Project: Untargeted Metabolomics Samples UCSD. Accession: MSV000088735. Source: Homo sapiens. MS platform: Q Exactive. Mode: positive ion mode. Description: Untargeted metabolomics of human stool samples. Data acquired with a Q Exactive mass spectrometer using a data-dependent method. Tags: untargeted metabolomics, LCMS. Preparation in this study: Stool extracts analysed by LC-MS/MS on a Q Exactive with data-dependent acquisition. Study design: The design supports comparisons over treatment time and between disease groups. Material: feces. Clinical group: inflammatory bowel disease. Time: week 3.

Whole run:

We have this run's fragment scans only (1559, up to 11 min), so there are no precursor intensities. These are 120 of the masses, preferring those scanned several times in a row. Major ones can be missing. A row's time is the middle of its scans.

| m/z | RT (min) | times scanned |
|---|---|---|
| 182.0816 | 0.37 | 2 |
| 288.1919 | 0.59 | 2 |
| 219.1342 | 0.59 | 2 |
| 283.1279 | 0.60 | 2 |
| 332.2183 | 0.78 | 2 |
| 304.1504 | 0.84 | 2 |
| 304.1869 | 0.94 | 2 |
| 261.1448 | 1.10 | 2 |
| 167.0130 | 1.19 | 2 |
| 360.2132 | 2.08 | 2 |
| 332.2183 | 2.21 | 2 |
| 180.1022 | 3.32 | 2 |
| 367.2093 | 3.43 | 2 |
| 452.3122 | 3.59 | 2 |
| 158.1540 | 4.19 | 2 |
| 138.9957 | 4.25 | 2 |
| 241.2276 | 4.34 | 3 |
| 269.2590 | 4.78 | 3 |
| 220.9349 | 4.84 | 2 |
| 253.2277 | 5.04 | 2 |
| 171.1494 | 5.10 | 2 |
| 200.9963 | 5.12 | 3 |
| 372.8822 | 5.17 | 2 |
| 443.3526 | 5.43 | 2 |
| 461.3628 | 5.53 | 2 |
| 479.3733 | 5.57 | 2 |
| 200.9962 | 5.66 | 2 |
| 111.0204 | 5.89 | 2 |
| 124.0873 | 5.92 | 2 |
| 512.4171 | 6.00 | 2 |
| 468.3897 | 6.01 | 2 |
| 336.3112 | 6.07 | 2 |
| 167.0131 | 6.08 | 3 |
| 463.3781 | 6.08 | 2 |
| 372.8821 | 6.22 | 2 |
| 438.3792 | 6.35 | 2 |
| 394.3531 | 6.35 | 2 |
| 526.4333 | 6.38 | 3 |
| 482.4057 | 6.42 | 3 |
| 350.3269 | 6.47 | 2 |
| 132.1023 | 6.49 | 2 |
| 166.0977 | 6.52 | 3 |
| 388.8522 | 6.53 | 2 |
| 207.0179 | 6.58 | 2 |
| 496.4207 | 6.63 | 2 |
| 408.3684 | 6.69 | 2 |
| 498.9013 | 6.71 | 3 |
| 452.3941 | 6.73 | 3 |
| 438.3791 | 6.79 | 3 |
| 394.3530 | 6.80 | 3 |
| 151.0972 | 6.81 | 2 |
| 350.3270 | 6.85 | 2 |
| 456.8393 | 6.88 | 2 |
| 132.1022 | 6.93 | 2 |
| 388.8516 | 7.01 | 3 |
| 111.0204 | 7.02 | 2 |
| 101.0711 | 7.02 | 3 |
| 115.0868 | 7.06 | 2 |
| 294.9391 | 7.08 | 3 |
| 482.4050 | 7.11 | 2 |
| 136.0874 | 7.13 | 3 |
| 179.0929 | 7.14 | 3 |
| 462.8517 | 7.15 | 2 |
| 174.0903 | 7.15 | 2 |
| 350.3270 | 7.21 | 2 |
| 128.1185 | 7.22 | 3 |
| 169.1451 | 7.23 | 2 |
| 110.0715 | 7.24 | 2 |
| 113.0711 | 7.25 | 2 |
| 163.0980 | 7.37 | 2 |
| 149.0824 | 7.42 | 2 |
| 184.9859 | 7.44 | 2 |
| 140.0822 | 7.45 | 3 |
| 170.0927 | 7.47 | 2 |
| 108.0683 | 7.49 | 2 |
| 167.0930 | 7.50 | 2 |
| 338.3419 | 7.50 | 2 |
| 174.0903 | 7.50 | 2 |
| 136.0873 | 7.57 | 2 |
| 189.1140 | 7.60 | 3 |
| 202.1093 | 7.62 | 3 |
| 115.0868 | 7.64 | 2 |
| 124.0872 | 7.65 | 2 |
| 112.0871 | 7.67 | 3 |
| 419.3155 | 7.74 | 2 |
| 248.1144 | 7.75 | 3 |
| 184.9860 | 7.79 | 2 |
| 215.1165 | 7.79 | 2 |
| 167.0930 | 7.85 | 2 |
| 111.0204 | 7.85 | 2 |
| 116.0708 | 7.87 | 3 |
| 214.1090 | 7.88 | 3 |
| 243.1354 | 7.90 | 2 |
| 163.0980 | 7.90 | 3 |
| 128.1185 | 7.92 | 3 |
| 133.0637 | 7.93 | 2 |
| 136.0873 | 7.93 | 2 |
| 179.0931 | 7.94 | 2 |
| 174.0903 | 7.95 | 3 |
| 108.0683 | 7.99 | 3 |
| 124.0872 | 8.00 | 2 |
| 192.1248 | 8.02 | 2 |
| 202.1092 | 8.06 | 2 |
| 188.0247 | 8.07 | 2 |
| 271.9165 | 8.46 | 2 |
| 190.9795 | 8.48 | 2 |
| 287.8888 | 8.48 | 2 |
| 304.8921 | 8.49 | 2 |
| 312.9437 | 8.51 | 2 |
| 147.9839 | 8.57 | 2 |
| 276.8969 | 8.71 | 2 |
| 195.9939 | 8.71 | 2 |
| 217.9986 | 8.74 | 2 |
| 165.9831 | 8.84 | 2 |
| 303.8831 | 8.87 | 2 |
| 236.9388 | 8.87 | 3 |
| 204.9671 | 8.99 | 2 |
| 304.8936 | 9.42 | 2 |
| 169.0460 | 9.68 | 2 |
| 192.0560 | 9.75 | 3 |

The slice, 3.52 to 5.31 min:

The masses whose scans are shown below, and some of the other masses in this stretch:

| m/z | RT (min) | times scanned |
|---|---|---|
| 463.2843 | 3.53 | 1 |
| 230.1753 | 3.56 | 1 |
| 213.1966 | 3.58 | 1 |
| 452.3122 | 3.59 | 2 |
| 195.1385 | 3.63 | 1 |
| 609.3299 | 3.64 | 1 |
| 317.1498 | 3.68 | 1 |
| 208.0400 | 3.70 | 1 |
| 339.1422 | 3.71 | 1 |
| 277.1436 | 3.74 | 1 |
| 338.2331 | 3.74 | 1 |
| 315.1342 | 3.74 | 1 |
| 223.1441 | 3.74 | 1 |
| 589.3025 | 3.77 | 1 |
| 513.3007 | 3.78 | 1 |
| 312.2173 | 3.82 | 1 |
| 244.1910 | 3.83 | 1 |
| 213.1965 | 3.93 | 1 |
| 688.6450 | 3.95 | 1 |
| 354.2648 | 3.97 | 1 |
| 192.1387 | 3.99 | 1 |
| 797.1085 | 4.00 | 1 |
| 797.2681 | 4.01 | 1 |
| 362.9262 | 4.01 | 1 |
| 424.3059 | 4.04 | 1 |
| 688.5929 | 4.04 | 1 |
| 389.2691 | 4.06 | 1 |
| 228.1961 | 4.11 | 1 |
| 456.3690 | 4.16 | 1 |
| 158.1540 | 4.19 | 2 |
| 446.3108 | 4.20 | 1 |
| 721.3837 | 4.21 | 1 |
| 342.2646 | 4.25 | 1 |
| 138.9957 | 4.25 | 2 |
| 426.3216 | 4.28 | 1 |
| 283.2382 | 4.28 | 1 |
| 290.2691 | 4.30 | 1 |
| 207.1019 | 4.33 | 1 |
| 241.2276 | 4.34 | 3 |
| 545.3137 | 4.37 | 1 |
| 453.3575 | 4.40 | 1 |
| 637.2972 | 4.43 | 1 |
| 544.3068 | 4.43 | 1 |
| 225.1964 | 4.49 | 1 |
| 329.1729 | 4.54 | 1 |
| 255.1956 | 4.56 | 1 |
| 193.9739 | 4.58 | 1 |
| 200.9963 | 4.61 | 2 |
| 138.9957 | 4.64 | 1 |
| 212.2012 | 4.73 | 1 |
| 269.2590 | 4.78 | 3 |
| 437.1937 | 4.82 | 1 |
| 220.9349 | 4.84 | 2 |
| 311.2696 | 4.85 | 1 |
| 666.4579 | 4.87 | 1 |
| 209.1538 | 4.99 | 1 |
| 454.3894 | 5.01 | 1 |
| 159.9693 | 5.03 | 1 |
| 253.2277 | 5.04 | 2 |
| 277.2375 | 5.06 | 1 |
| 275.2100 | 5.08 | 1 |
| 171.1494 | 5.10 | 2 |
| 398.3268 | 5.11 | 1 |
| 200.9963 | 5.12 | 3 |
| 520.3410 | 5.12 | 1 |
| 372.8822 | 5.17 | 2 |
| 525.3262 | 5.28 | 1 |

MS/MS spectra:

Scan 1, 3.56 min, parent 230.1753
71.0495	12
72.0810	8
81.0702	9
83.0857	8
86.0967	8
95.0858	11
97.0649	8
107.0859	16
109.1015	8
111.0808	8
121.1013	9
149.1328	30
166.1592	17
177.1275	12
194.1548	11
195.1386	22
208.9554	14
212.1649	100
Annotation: The ion is C12H24NO3+. Estimated probability 0.99.
Fragment ions: m/z 71.0495 C4H7O+ loss of C8H17NO2; m/z 72.0810 C4H10N+ loss of C8H14O3; m/z 81.0702 C6H9+ loss of C6H15NO3; m/z 83.0857 C6H11+ loss of C6H13NO3; m/z 86.0967 C5H12N+ loss of C7H12O3; m/z 95.0858 C7H11+ loss of C5H13NO3; m/z 97.0649 C6H9O+ loss of C6H15NO2; m/z 107.0859 C8H11+; m/z 109.1015 C8H13+ loss of C4H11NO3; m/z 111.0808 C7H11O+ loss of C5H13NO2; m/z 121.1013 C9H13+; m/z 149.1328 C11H17+; m/z 166.1592 C11H20N+ loss of CH2O2 + H2O; m/z 177.1275 C12H17O+ loss of 2 H2O + NH3; m/z 194.1548 C12H20NO+ loss of 2 H2O; m/z 195.1386 C12H19O2+ loss of H2O + NH3; m/z 212.1649 C12H22NO2+ loss of H2O

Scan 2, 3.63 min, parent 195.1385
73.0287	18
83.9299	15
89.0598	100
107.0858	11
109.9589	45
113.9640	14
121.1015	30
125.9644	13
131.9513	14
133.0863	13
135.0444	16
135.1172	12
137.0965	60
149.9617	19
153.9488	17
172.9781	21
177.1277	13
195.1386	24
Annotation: C12H19O2+; most likely C12H18O2 as [M+H]+. No structure assigned. Estimated probability 0.90.
Fragment ions: m/z 73.0287 C3H5O2+ loss of C9H14; m/z 107.0858 C8H11+ loss of C4H8O2; m/z 121.1015 C9H13+ loss of C3H6O2; m/z 135.1172 C10H15+ loss of C2H4O2; m/z 137.0965 C9H13O+ loss of C3H6O; m/z 177.1277 C12H17O+ loss of H2O; m/z 195.1386 C12H19O2+ precursor

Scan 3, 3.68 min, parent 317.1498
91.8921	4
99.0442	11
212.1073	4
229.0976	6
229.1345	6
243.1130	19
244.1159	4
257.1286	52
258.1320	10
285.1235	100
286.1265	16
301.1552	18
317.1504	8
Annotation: C17H21N2O4+; most likely C17H20N2O4 as [M+H]+. No structure assigned. Estimated probability 0.94.
Fragment ions: m/z 99.0442 C5H7O2+; m/z 212.1073 C14H14NO+ loss of C3H7NO3; m/z 229.0976 C13H13N2O2+ loss of C4H8O2; m/z 229.1345 C14H17N2O+ loss of C3H4O3; m/z 243.1130 C14H15N2O2+ loss of C3H6O2; m/z 257.1286 C15H17N2O2+ loss of C2H4O2; m/z 285.1235 C16H17N2O3+ loss of CH4O; m/z 317.1504 C17H21N2O4+ precursor

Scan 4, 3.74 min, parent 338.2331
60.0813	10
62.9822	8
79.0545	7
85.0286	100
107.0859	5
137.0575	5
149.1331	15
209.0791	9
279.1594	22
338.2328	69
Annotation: acylcarnitine; CAR 12:3; C19H31NO4; [M+H]+.
Fragment ions: m/z 60.0813 C3H10N+; m/z 79.0545 C6H7+; m/z 85.0286 C4H5O2+; m/z 107.0859 C8H11+; m/z 149.1331 C11H17+ loss of C8H15NO4; m/z 279.1594 C16H23O4+ loss of C3H9N; m/z 338.2328 C19H32NO4+ precursor

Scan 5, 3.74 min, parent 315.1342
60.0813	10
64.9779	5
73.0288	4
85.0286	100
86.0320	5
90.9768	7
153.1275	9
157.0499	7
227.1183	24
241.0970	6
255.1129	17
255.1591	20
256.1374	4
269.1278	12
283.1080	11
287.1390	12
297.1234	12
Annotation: The ion is C17H19N2O4+. Estimated probability 0.96.
Fragment ions: m/z 60.0813 C3H10N+; m/z 73.0288 C3H5O2+; m/z 85.0286 C4H5O2+; m/z 157.0499 C7H9O4+ loss of C10H10N2; m/z 227.1183 C14H15N2O+ loss of C3H4O3; m/z 241.0970 C14H13N2O2+ loss of C3H6O2; m/z 255.1129 C15H15N2O2+ loss of C2H4O2; m/z 283.1080 C16H15N2O3+ loss of CH4O; m/z 287.1390 C16H19N2O3+ loss of CO; m/z 297.1234 C17H17N2O3+ loss of H2O

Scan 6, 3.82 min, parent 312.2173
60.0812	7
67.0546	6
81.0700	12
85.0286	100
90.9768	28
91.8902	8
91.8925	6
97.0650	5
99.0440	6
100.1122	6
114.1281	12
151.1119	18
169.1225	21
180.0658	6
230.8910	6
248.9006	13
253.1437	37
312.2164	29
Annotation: Fragments are those of a acylcarnitine. Mass fits CAR 10:2, C17H29NO4, as [M+H]+.
Fragment ions: m/z 60.0812 C3H10N+; m/z 67.0546 C5H7+; m/z 81.0700 C6H9+; m/z 85.0286 C4H5O2+; m/z 97.0650 C6H9O+; m/z 99.0440 C5H7O2+; m/z 100.1122 C6H14N+; m/z 114.1281 C7H16N+ loss of C10H14O4; m/z 151.1119 C10H15O+ loss of C7H15NO3; m/z 169.1225 C10H17O2+ loss of C7H13NO2; m/z 253.1437 C14H21O4+ loss of C3H9N; m/z 312.2164 C17H30NO4+ precursor

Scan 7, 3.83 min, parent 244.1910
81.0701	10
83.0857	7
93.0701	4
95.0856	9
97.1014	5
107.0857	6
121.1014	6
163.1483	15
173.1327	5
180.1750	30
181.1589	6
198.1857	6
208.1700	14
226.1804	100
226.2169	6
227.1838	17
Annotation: C13H26NO3+; most likely C13H25NO3 as [M+H]+. No structure assigned. Estimated probability 0.97. Class: Fatty Acyls.
Possible structures for C13H25NO3 [M+H]+ (probability): 13-amino-13-oxotridecanoic acid, NC(=O)CCCCCCCCCCCC(=O)O (in silico) (0.21); other (0.79)
Fragment ions: m/z 81.0701 C6H9+ loss of C7H17NO3; m/z 83.0857 C6H11+ loss of C7H15NO3; m/z 93.0701 C7H9+; m/z 95.0856 C7H11+ loss of C6H15NO3; m/z 97.1014 C7H13+ loss of C6H13NO3; m/z 107.0857 C8H11+; m/z 121.1014 C9H13+; m/z 163.1483 C12H19+; m/z 173.1327 C13H17+; m/z 180.1750 C12H22N+ loss of CH2O2 + H2O; m/z 181.1589 C12H21O+ loss of CH5NO2; m/z 198.1857 C12H24NO+ loss of CH2O2; m/z 208.1700 C13H22NO+ loss of 2 H2O; m/z 226.1804 C13H24NO2+ loss of H2O

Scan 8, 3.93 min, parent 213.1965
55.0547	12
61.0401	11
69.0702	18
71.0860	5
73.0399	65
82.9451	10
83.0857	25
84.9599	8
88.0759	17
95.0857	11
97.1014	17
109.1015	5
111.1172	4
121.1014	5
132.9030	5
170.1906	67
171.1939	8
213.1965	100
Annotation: C12H25N2O+; most likely C12H24N2O as [M+H]+. No structure assigned. Estimated probability 0.93.
Possible structures for C12H24N2O [M+H]+ (probability): C=CCCCCCCCCCNC(N)=O (in silico) (0.20); 5-nonyl-4,5-dihydro-1,3-oxazol-2-amine, CCCCCCCCCC1CN=C(N)O1 (0.05); other (0.75)
Fragment ions: m/z 55.0547 C4H7+ loss of C8H18N2O; m/z 69.0702 C5H9+ loss of C7H16N2O; m/z 71.0860 C5H11+ loss of C7H14N2O; m/z 73.0399 C2H5N2O+ loss of C10H20; m/z 83.0857 C6H11+ loss of C6H14N2O; m/z 88.0759 C4H10NO+ loss of C8H15N; m/z 95.0857 C7H11+ loss of C5H14N2O; m/z 97.1014 C7H13+ loss of C5H12N2O; m/z 109.1015 C8H13+ loss of C4H12N2O; m/z 111.1172 C8H15+ loss of C4H10N2O; m/z 121.1014 C9H13+; m/z 170.1906 C11H24N+ loss of HNCO; m/z 213.1965 C12H25N2O+ precursor

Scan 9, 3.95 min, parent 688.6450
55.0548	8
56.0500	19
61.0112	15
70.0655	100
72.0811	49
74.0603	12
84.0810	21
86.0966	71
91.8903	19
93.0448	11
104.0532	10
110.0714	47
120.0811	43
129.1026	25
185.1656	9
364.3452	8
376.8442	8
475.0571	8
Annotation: Low-mass fragments fit 120.0811 C8H10N+, 86.0966 C5H12N+, 84.0810 C5H10N+, 74.0603 C3H8NO+, 72.0811 C4H10N+, 70.0655 C4H8N+, 56.0500 C3H6N+, 55.0548 C4H7+. Commonly read as 120.0811 (phenylalanine immonium), 86.0966 (leucine or isoleucine immonium), 84.0810 (lysine or pipecolate immonium), though other structures fit. Candidate ion formulas, none certain: C41H86NO6+ 0.64. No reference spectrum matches.

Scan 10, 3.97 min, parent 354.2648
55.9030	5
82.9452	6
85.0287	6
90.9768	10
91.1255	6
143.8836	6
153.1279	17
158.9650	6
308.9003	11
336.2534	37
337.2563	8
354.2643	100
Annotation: Best ion formula, uncertain: C20H36NO4+. Estimated probability 0.69.
Fragment ions: m/z 85.0287 C4H5O2+; m/z 153.1279 C10H17O+; m/z 336.2534 C20H34NO3+ loss of H2O; m/z 354.2643 C20H36NO4+ precursor

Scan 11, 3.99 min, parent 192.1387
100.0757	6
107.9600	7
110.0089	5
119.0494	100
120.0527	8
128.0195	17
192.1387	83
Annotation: The ion is C12H18NO+. Estimated probability 1.00. Class: Benzene and substituted derivatives.
Fragment ions: m/z 100.0757 C5H10NO+ loss of C7H8; m/z 119.0494 C8H7O+ loss of C4H11N; m/z 192.1387 C12H18NO+ precursor

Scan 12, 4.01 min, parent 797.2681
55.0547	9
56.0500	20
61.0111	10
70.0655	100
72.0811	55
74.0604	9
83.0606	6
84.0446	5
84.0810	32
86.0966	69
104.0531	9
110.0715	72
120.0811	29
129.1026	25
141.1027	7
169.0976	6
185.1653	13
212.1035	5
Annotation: Low-mass fragments fit 169.0976 C8H13N2O2+, 141.1027 C7H13N2O+, 129.1026 C6H13N2O+, 120.0811 C8H10N+, 110.0715 C5H8N3+, 86.0966 C5H12N+, 84.0810 C5H10N+, 84.0446 C4H6NO+, 83.0606 C4H7N2+, 74.0604 C3H8NO+, 72.0811 C4H10N+, 70.0655 C4H8N+, 56.0500 C3H6N+, 55.0547 C4H7+. Commonly read as 120.0811 (phenylalanine immonium), 110.0715 (histidine immonium), 86.0966 (leucine or isoleucine immonium), though other structures fit. Formula: undetermined. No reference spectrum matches.

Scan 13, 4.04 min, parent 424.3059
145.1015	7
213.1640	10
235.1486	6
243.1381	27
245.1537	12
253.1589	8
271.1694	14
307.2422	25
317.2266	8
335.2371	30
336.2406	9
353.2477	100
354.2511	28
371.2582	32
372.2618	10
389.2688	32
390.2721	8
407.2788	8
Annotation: [M+NH4]+ of C24H38O5, probably 3-alpha-7-beta-12-keto, CC(CCC(=O)O)C1CCC2C3C(O)CC4CC(O)CCC4(C)C3CC(=O)C12C. Estimated probability 0.81.
Possible structures for C24H38O5 [M+NH4]+ (probability): 3-alpha-7-beta-12-keto, CC(CCC(=O)O)C1CCC2C3C(O)CC4CC(O)CCC4(C)C3CC(=O)C12C (0.81); other (0.19)
Fragment ions: m/z 145.1015 C11H13+; m/z 213.1640 C16H21+; m/z 307.2422 C23H31+; m/z 335.2371 C24H31O+; m/z 353.2477 C24H33O2+; m/z 371.2582 C24H35O3+ loss of 2 H2O + NH3; m/z 389.2688 C24H37O4+ loss of H2O + NH3; m/z 407.2788 C24H39O5+ loss of NH3

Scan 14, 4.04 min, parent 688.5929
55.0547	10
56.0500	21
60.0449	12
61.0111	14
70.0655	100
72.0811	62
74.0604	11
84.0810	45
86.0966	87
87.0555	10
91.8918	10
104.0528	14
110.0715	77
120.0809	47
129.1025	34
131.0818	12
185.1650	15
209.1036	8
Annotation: Low-mass fragments fit 131.0818 C5H11N2O2+, 129.1025 C6H13N2O+, 120.0809 C8H10N+, 110.0715 C5H8N3+, 87.0555 C3H7N2O+, 86.0966 C5H12N+, 84.0810 C5H10N+, 74.0604 C3H8NO+, 72.0811 C4H10N+, 70.0655 C4H8N+, 60.0449 C2H6NO+, 56.0500 C3H6N+, 55.0547 C4H7+. Commonly read as 120.0809 (phenylalanine immonium), 110.0715 (histidine immonium), 86.0966 (leucine or isoleucine immonium), though other structures fit. Formula: undetermined. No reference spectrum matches.

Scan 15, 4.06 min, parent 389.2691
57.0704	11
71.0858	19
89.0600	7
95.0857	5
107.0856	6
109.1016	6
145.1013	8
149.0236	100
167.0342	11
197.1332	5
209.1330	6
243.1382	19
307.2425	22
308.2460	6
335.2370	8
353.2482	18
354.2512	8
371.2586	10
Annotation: Elutes with scan 13, and together they fit one molecule, C24H38O5, as [M+NH4]+ there and [M+H-H2O]+ here. The ion is then C24H37O4+.
Fragment ions: m/z 57.0704 C4H9+; m/z 71.0858 C5H11+; m/z 95.0857 C7H11+; m/z 107.0856 C8H11+; m/z 109.1016 C8H13+; m/z 145.1013 C11H13+; m/z 149.0236 C8H5O3+; m/z 167.0342 C8H7O4+; m/z 197.1332 C15H17+ loss of C9H20O4; m/z 209.1330 C16H17+; m/z 243.1382 C16H19O2+ loss of C8H18O2; m/z 307.2425 C23H31+; m/z 335.2370 C24H31O+ loss of 3 H2O; m/z 353.2482 C24H33O2+ loss of 2 H2O; m/z 371.2586 C24H35O3+ loss of H2O

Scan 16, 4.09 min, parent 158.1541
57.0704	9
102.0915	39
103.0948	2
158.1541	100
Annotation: C9H20NO+; most likely C9H19NO as [M+H]+. No structure assigned. Estimated probability 0.97.
Fragment ions: m/z 57.0704 C4H9+ loss of C5H11NO; m/z 102.0915 C5H12NO+ loss of C4H8; m/z 158.1541 C9H20NO+ precursor

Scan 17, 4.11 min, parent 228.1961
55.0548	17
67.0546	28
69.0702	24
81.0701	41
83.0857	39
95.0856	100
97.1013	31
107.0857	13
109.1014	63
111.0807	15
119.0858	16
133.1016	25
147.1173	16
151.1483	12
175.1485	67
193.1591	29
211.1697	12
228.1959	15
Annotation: The ion is C13H26NO2+. Estimated probability 1.00. Class: Fatty Acyls.
Fragment ions: m/z 55.0548 C4H7+ loss of C9H19NO2; m/z 67.0546 C5H7+ loss of C8H19NO2; m/z 69.0702 C5H9+ loss of C8H17NO2; m/z 81.0701 C6H9+ loss of C7H17NO2; m/z 83.0857 C6H11+ loss of C7H15NO2; m/z 95.0856 C7H11+ loss of C6H15NO2; m/z 97.1013 C7H13+ loss of C6H13NO2; m/z 107.0857 C8H11+; m/z 109.1014 C8H13+ loss of C5H13NO2; m/z 111.0807 C7H11O+ loss of C6H15NO; m/z 119.0858 C9H11+; m/z 133.1016 C10H13+; m/z 147.1173 C11H15+; m/z 151.1483 C11H19+ loss of C2H7NO2; m/z 175.1485 C13H19+ loss of 2 H2O + NH3; m/z 193.1591 C13H21O+ loss of H2O + NH3; m/z 211.1697 C13H23O2+ loss of NH3; m/z 228.1959 C13H26NO2+ precursor

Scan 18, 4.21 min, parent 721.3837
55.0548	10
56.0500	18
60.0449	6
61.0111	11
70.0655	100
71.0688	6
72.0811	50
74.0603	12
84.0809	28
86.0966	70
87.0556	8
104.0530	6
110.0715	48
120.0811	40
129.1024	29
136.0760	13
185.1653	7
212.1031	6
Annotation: Low-mass fragments fit 136.0760 C8H10NO+, 129.1024 C6H13N2O+, 120.0811 C8H10N+, 110.0715 C5H8N3+, 87.0556 C3H7N2O+, 86.0966 C5H12N+, 84.0809 C5H10N+, 74.0603 C3H8NO+, 72.0811 C4H10N+, 70.0655 C4H8N+, 60.0449 C2H6NO+, 56.0500 C3H6N+, 55.0548 C4H7+. Commonly read as 120.0811 (phenylalanine immonium), 110.0715 (histidine immonium), 86.0966 (leucine or isoleucine immonium), though other structures fit. Formula: undetermined. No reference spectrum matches.

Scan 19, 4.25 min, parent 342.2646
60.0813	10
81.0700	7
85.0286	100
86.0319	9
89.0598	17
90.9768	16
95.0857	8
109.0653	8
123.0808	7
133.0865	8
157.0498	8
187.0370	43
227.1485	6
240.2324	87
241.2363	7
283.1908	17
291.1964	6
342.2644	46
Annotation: Lipid: CAR 12:1 (C19H35NO4, [M+H]+). Double-bond position and branching are not determined.
Fragment ions: m/z 60.0813 C3H10N+; m/z 81.0700 C6H9+; m/z 85.0286 C4H5O2+; m/z 95.0857 C7H11+; m/z 109.0653 C7H9O+; m/z 123.0808 C8H11O+; m/z 157.0498 C7H9O4+ loss of C12H27N; m/z 240.2324 C15H30NO+ loss of C4H6O3; m/z 283.1908 C16H27O4+ loss of C3H9N; m/z 342.2644 C19H36NO4+ precursor

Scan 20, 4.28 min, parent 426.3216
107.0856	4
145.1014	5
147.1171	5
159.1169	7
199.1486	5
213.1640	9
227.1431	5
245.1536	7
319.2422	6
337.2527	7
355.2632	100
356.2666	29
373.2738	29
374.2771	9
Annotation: Neutral formula C24H40O5 ([M+NH4]+); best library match cholic acid, SMILES CC(CCC(=O)O)C1CCC2C3C(O)CC4CC(O)CCC4(C)C3CC(O)C12C.
Fragment ions: m/z 107.0856 C8H11+; m/z 145.1014 C11H13+; m/z 147.1171 C11H15+; m/z 159.1169 C12H15+; m/z 199.1486 C15H19+; m/z 213.1640 C16H21+; m/z 227.1431 C16H19O+; m/z 337.2527 C24H33O+; m/z 355.2632 C24H35O2+; m/z 373.2738 C24H37O3+ loss of 2 H2O + NH3

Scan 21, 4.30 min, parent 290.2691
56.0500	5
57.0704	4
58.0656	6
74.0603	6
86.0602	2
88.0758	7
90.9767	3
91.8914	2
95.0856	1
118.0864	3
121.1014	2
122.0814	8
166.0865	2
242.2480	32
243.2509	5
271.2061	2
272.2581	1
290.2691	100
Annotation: The ion is C16H36NO3+. Estimated probability 0.99.
Fragment ions: m/z 56.0500 C3H6N+; m/z 57.0704 C4H9+; m/z 58.0656 C3H8N+; m/z 74.0603 C3H8NO+; m/z 86.0602 C4H8NO+; m/z 88.0758 C4H10NO+; m/z 95.0856 C7H11+; m/z 118.0864 C5H12NO2+ loss of C11H24O; m/z 121.1014 C9H13+; m/z 122.0814 C4H12NO3+ loss of C12H24; m/z 242.2480 C15H32NO+ loss of CH4O2; m/z 272.2581 C16H34NO2+ loss of H2O; m/z 290.2691 C16H36NO3+ precursor

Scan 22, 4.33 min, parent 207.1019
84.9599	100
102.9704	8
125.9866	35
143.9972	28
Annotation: Probably not a sample metabolite as such: calcium adduct ion, CaC6H19N2O3+. Estimated probability 0.75.

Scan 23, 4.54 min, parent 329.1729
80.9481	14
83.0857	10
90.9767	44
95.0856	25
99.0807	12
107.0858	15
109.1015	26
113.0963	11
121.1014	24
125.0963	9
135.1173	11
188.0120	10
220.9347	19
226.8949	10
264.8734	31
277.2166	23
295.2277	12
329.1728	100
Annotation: Low-mass fragments fit 135.1173 C10H15+, 125.0963 C8H13O+, 121.1014 C9H13+, 113.0963 C7H13O+, 109.1015 C8H13+, 107.0858 C8H11+, 99.0807 C6H11O+, 95.0856 C7H11+, 83.0857 C6H11+. Formula: undetermined. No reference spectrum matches.

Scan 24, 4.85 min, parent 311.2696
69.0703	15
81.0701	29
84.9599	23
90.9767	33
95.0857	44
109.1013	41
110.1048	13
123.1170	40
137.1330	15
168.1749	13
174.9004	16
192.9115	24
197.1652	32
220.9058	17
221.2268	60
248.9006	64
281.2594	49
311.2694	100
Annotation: The ion is C18H35N2O2+. Estimated probability 0.96.
Fragment ions: m/z 69.0703 C5H9+; m/z 81.0701 C6H9+; m/z 95.0857 C7H11+; m/z 109.1013 C8H13+; m/z 123.1170 C9H15+ loss of C9H20N2O2; m/z 137.1330 C10H17+ loss of C8H18N2O2; m/z 168.1749 C11H22N+ loss of C7H13NO2; m/z 197.1652 C11H21N2O+ loss of C7H14O; m/z 221.2268 C16H29+ loss of C2H6N2O2; m/z 281.2594 C17H33N2O+ loss of CH2O; m/z 311.2694 C18H35N2O2+ precursor

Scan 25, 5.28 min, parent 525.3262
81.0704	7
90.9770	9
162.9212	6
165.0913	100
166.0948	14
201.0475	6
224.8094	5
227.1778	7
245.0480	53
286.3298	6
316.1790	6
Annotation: Low-mass fragments fit 165.0913 C10H13O2+, 81.0704 C6H9+. Formula: undetermined. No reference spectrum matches.

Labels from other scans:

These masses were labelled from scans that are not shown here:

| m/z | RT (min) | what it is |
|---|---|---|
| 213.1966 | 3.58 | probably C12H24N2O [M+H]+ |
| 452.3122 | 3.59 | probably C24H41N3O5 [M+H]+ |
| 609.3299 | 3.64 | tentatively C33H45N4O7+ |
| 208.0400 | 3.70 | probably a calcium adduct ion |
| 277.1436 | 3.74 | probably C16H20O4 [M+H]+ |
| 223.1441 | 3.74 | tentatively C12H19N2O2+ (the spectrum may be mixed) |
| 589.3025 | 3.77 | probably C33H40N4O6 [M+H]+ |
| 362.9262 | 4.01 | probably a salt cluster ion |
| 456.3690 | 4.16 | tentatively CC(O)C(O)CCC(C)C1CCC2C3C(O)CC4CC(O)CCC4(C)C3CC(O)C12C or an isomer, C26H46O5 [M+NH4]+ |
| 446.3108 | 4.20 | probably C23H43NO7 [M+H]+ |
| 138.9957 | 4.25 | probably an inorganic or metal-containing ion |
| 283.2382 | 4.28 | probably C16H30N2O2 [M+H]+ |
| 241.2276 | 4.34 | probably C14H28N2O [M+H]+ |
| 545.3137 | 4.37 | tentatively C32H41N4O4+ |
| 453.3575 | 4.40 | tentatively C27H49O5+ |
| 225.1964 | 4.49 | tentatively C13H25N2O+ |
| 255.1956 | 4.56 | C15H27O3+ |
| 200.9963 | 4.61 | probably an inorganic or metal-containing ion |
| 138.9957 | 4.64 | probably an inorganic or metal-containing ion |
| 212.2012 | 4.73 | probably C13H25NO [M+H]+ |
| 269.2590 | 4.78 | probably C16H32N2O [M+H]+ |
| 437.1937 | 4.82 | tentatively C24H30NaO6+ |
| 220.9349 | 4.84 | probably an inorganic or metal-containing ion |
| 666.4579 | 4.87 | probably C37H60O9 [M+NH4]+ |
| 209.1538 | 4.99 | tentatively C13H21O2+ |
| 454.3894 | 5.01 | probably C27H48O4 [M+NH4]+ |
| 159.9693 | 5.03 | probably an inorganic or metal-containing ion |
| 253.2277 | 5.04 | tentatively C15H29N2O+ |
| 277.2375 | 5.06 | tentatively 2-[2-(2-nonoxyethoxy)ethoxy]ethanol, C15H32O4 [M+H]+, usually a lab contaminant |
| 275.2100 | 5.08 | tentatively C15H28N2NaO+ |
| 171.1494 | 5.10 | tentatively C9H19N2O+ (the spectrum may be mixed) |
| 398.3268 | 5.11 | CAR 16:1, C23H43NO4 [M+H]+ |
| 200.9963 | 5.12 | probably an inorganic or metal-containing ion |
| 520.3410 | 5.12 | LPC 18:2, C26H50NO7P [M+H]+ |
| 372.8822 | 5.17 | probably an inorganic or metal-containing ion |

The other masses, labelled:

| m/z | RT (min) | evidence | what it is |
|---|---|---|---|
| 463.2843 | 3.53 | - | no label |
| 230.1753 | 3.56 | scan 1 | C12H24NO3+ |
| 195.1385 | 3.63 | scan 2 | probably C12H18O2 [M+H]+ |
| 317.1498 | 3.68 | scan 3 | probably C17H20N2O4 [M+H]+ |
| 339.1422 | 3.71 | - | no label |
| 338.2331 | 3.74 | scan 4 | CAR 12:3, C19H31NO4 [M+H]+ |
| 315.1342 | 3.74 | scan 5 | C17H19N2O4+ |
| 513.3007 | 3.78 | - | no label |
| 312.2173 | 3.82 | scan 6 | CAR 10:2, C17H29NO4 [M+H]+ |
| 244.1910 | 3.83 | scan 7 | probably C13H25NO3 [M+H]+ |
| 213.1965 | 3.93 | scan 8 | probably C12H24N2O [M+H]+ |
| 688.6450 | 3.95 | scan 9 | no label |
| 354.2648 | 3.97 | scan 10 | tentatively C20H36NO4+ |
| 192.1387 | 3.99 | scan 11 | C12H18NO+ |
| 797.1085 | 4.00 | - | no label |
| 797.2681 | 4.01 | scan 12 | no label |
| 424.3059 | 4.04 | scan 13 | likely 3-alpha-7-beta-12-keto, C24H38O5 [M+NH4]+ |
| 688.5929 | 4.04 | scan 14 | no label |
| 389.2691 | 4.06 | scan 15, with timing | probably [M+H-H2O]+ of the molecule that gives 424.3059 (likely 3-alpha-7-beta-12-keto) |
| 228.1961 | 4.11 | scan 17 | C13H26NO2+ |
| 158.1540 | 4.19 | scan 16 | probably C9H19NO [M+H]+ |
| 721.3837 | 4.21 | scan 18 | no label |
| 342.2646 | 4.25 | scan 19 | CAR 12:1, C19H35NO4 [M+H]+ |
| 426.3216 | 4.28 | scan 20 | putatively cholic acid, C24H40O5 [M+NH4]+ |
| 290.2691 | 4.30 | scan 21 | C16H36NO3+ |
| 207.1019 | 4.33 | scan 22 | probably a calcium adduct ion |
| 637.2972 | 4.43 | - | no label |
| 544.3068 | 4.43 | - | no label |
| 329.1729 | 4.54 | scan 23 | no label |
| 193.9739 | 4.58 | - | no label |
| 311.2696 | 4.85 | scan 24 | C18H35N2O2+ |
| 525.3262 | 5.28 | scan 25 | no label |

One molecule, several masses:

- At 4.04 min, 2 masses probably come from one molecule, likely 3-alpha-7-beta-12-keto (C24H38O5): 424.3059 [M+NH4]+ and 389.2691 [M+H-H2O]+.